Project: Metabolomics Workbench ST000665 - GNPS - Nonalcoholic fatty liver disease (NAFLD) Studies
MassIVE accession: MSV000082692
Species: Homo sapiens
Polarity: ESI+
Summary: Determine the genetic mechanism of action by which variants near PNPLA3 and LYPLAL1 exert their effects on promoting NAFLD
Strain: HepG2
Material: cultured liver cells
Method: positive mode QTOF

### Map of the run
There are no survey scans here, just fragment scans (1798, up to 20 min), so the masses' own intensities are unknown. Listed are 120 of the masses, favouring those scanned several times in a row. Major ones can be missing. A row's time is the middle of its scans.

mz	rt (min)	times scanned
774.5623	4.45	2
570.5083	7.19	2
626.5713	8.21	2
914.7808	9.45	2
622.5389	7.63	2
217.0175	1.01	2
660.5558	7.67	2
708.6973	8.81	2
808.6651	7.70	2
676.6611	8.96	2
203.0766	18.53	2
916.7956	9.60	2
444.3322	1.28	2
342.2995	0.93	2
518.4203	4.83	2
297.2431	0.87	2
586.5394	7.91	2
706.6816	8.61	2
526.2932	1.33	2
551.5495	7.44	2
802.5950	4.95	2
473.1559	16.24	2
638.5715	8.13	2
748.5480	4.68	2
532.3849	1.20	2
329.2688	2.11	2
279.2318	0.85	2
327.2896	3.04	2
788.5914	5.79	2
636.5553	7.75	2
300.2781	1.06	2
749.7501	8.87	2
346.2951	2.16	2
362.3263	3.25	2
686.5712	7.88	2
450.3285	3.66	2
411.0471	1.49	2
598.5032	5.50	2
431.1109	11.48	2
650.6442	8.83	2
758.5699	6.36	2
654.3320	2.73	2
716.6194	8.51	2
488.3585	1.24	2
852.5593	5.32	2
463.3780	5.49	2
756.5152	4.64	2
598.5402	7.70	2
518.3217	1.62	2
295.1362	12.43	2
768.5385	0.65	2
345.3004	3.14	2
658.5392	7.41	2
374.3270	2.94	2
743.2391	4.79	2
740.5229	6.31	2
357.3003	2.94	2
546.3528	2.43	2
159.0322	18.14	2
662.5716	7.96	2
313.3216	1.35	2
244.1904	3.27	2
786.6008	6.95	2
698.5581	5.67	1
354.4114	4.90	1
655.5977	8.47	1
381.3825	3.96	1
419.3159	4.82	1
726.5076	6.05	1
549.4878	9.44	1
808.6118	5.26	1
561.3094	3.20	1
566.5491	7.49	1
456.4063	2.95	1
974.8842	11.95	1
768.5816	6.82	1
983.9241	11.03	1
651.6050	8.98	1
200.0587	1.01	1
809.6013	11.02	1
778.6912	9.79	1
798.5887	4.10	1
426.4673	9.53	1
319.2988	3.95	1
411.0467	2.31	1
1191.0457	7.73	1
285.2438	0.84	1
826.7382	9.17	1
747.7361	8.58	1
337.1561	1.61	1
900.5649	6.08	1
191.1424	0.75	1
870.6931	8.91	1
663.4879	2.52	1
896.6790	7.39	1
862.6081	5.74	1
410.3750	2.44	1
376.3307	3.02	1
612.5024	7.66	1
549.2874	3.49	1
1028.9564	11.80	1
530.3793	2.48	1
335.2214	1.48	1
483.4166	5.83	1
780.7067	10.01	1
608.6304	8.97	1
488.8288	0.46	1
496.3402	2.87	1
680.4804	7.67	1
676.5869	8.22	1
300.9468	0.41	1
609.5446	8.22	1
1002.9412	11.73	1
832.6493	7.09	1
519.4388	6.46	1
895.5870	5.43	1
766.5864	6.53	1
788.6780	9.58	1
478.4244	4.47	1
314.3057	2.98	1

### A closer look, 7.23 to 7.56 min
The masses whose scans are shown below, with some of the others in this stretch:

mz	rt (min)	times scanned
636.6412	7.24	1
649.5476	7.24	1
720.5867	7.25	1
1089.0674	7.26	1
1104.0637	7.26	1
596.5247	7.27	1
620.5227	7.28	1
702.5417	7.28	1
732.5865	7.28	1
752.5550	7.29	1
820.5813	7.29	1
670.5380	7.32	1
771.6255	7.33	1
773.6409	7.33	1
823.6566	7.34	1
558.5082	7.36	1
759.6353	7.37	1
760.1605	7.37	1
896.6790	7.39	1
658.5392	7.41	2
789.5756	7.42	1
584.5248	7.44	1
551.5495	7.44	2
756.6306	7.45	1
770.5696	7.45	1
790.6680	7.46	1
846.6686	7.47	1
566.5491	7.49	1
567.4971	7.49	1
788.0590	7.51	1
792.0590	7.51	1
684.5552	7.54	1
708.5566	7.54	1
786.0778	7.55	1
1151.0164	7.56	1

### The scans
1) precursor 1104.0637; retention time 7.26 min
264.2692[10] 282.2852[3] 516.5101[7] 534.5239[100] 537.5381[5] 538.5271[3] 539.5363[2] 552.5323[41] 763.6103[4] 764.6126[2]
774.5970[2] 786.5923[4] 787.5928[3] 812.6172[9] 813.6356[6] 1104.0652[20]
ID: Best ion formula, uncertain: C70H139N2O6+. Much of the strong signal is not assigned to this ion.

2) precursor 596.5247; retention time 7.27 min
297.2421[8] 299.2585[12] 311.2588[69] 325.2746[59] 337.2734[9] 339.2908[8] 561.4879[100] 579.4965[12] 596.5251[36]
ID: Level 3: DG 16:1_17:1 | C36H66O5 | [M+NH4]+.
Peak assignments:
297.2421: C18H33O3+
299.2585: C18H35O3+
311.2588: C19H35O3+
325.2746: C20H37O3+
337.2734: C21H37O3+
339.2908: C21H39O3+
561.4879: C36H65O4+ (loss of H2O + NH3)
579.4965: C36H67O5+ (loss of NH3)
596.5251: C36H70NO5+ (precursor)

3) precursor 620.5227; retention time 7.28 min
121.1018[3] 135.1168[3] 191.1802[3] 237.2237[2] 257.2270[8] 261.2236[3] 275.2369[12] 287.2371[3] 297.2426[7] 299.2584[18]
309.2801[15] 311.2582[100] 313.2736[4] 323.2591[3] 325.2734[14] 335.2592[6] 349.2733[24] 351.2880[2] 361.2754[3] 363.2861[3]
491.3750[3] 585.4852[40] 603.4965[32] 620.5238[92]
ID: diacylglycerol; DG 16:1_19:3; C38H66O5; [M+NH4]+.
Peak assignments:
257.2270: C19H29+
275.2369: C19H31O+
297.2426: C18H33O3+
299.2584: C18H35O3+
309.2801: C20H37O2+
311.2582: C19H35O3+
313.2736: C19H37O3+
325.2734: C20H37O3+
335.2592: C21H35O3+
349.2733: C22H37O3+
585.4852: C38H65O4+ (loss of H2O + NH3)
603.4965: C38H67O5+ (loss of NH3)
620.5238: C38H70NO5+ (precursor)

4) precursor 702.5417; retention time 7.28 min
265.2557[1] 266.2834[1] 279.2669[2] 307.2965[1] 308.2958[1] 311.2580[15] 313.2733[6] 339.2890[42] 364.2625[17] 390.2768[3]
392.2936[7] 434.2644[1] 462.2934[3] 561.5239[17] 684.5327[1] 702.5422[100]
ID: Likely formula C39H76NO7P ([M+H]+, ion C39H77NO7P+). Likely class: Glycerophospholipids.
Peak assignments:
279.2669: C19H35O+
311.2580: C19H35O3+
313.2733: C19H37O3+
339.2890: C21H39O3+
390.2768: C20H41NO4P+
392.2936: C20H43NO4P+
561.5239: C37H69O3+
702.5422: C39H77NO7P+ (precursor)

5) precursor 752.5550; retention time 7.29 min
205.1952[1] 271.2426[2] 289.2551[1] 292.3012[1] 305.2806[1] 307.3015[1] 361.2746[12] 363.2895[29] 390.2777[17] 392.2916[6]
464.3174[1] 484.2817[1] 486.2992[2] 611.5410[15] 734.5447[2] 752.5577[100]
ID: Likely formula C43H78NO7P ([M+H]+, ion C43H79NO7P+). Likely class: Glycerophospholipids.
Peak assignments:
205.1952: C15H25+
271.2426: C20H31+
292.3012: C20H38N+
361.2746: C23H37O3+
363.2895: C23H39O3+
392.2916: C20H43NO4P+
484.2817: C25H43NO6P+
486.2992: C25H45NO6P+
611.5410: C41H71O3+
734.5447: C43H77NO6P+ (loss of H2O)
752.5577: C43H79NO7P+ (precursor)

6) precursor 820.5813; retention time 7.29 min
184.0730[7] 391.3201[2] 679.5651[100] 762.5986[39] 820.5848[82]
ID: Best ion formula, uncertain: C47H83NO8P+.

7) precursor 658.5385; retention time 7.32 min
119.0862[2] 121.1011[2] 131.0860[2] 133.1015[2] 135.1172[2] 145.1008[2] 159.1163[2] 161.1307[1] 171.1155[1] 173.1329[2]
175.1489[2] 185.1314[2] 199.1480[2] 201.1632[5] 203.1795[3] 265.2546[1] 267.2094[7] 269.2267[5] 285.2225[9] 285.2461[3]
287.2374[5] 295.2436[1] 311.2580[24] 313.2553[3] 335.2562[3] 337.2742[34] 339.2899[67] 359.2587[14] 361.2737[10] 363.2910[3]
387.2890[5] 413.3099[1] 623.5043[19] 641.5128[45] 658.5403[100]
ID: DG 38:6, C41H68O5, [M+NH4]+; diacylglycerol by its class-specific fragments.
Peak assignments:
201.1632: C15H21+
203.1795: C15H23+
267.2094: C20H27+
269.2267: C20H29+
285.2225: C20H29O+
287.2374: C20H31O+
311.2580: C19H35O3+
337.2742: C21H37O3+
339.2899: C21H39O3+
359.2587: C23H35O3+
361.2737: C23H37O3+
363.2910: C23H39O3+
387.2890: C25H39O3+
623.5043: C41H67O4+ (loss of H2O + NH3)
641.5128: C41H69O5+ (loss of NH3)
658.5403: C41H72NO5+ (precursor)

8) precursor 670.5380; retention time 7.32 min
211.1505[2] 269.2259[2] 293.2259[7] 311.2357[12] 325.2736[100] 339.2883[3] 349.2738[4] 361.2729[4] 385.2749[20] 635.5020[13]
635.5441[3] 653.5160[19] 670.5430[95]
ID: diacylglycerol; DG 17:1_22:6; C42H68O5; [M+NH4]+.
Peak assignments:
293.2259: C22H29+
311.2357: C22H31O+
325.2736: C20H37O3+
385.2749: C25H37O3+
635.5020: C42H67O4+ (loss of H2O + NH3)
653.5160: C42H69O5+ (loss of NH3)
670.5430: C42H72NO5+ (precursor)

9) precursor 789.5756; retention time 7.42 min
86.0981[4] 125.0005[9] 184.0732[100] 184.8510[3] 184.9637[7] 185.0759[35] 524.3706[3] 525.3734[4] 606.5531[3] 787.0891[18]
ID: Best ion formula, uncertain: C42H82N2O9P+.
Peak assignments:
125.0005: C2H6O4P+
184.0732: C5H15NO4P+

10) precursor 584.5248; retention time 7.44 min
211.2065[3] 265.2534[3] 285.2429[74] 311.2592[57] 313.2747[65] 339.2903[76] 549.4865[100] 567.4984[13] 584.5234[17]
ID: DG 32:1, C35H66O5, [M+NH4]+; diacylglycerol by its class-specific fragments.
Peak assignments:
285.2429: C17H33O3+
311.2592: C19H35O3+
313.2747: C19H37O3+
339.2903: C21H39O3+
549.4865: C35H65O4+ (loss of H2O + NH3)
567.4984: C35H67O5+ (loss of NH3)
584.5234: C35H70NO5+ (precursor)

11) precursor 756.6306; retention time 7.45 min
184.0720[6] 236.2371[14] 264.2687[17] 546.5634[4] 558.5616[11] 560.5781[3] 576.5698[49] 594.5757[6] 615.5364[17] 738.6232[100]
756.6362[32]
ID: Likely formula C44H85NO8 ([M+H]+, ion C44H86NO8+). Likely class: Sphingolipids.
Peak assignments:
236.2371: C16H30N+
264.2687: C18H34N+
558.5616: C38H72NO+
576.5698: C38H74NO2+
738.6232: C44H84NO7+ (loss of H2O)
756.6362: C44H86NO8+ (precursor)

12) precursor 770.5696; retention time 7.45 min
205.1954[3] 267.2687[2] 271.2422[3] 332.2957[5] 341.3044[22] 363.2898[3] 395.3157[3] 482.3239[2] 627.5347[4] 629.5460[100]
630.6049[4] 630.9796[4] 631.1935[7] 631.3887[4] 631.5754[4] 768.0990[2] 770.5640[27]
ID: PE 38:3, C43H80NO8P, [M+H]+; phosphatidylethanolamine by its class-specific fragments.
Peak assignments:
332.2957: C22H38NO+
341.3044: C21H41O3+
770.5640: C43H81NO8P+ (precursor)

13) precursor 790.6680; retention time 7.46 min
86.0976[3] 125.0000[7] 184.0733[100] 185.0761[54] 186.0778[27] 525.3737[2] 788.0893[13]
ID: Level 3: PC O-37:0 | C45H92NO7P | [M+H]+.
Peak assignments:
125.0000: C2H6O4P+
184.0733: C5H15NO4P+

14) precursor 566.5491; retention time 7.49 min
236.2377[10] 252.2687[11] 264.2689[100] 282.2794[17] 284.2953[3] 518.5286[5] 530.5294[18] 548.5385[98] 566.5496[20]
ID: Level 3: Cer 18:1;O2/18:0 | C36H71NO3 | [M+H]+.
Peak assignments:
236.2377: C16H30N+
252.2687: C17H34N+
264.2689: C18H34N+
282.2794: C18H36NO+
518.5286: C35H68NO+ (loss of CH4O2)
530.5294: C36H68NO+ (loss of 2 H2O)
548.5385: C36H70NO2+ (loss of H2O)
566.5496: C36H72NO3+ (precursor)

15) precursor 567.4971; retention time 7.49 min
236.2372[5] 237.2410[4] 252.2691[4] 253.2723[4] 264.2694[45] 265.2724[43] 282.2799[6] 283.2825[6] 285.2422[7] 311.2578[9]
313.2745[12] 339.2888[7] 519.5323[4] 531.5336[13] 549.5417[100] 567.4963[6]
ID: Comes out with scan 10, and the two masses fit one molecule, C35H66O5, as [M+NH4]+ there and [M+H]+ here. That would make the ion C35H67O5+.

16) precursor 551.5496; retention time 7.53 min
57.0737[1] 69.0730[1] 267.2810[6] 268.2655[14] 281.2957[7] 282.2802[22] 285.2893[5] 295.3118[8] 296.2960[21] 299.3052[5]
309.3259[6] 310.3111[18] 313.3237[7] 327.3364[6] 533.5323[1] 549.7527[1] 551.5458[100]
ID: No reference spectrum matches. Ranked ion formulas (unconfirmed): C35H71N2O2+, score 0.58. If right, neutral C35H70N2O2, [M+H]+. Assuming C35H71N2O2+: fragments: 327.3364 C20H43N2O+, 313.3237 C19H41N2O+, 310.3111 C20H40NO+, 309.3259 C20H41N2+, 299.3052 C18H39N2O+, 296.2960 C19H38NO+, 295.3118 C19H39N2+, 285.2893 C17H37N2O+, 282.2802 C18H36NO+, 281.2957 C18H37N2+, 268.2655 C17H34NO+, 267.2810 C17H35N2+.

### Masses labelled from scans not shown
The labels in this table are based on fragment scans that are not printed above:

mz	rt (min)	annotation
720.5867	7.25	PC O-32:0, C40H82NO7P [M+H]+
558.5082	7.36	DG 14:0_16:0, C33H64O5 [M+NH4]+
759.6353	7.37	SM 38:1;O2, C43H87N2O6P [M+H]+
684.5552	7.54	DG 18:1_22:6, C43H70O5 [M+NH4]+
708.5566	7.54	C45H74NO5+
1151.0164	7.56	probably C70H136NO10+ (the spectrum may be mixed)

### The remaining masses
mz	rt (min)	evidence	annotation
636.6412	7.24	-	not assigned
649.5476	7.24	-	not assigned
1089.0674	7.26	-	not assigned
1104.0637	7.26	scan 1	tentatively C70H139N2O6+ (the spectrum may be mixed)
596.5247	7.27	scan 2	DG 16:1_17:1, C36H66O5 [M+NH4]+
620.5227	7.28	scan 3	DG 16:1_19:3, C38H66O5 [M+NH4]+
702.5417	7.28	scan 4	probably C39H76NO7P [M+H]+
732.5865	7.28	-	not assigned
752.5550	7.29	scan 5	probably C43H78NO7P [M+H]+
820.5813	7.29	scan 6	tentatively C47H83NO8P+
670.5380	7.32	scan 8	DG 17:1_22:6, C42H68O5 [M+NH4]+
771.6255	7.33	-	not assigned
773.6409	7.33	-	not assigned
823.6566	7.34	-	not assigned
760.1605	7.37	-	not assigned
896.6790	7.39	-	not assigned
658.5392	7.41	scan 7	DG 38:6, C41H68O5 [M+NH4]+
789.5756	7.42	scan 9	tentatively C42H82N2O9P+
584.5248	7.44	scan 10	DG 32:1, C35H66O5 [M+NH4]+
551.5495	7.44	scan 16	not assigned
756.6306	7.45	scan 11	probably C44H85NO8 [M+H]+
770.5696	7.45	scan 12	PE 38:3, C43H80NO8P [M+H]+
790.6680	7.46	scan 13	PC O-37:0, C45H92NO7P [M+H]+
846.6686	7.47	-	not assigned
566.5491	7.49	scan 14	Cer 18:1;O2/18:0, C36H71NO3 [M+H]+
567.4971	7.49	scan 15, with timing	probably [M+H]+ of the molecule that gives 584.5248 (DG 32:1)
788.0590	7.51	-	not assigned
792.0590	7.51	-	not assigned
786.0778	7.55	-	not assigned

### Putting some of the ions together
- At 7.44 min, 2 masses probably come from one molecule, DG 32:1 (C35H66O5): 584.5248 [M+NH4]+ and 567.4971 [M+H]+.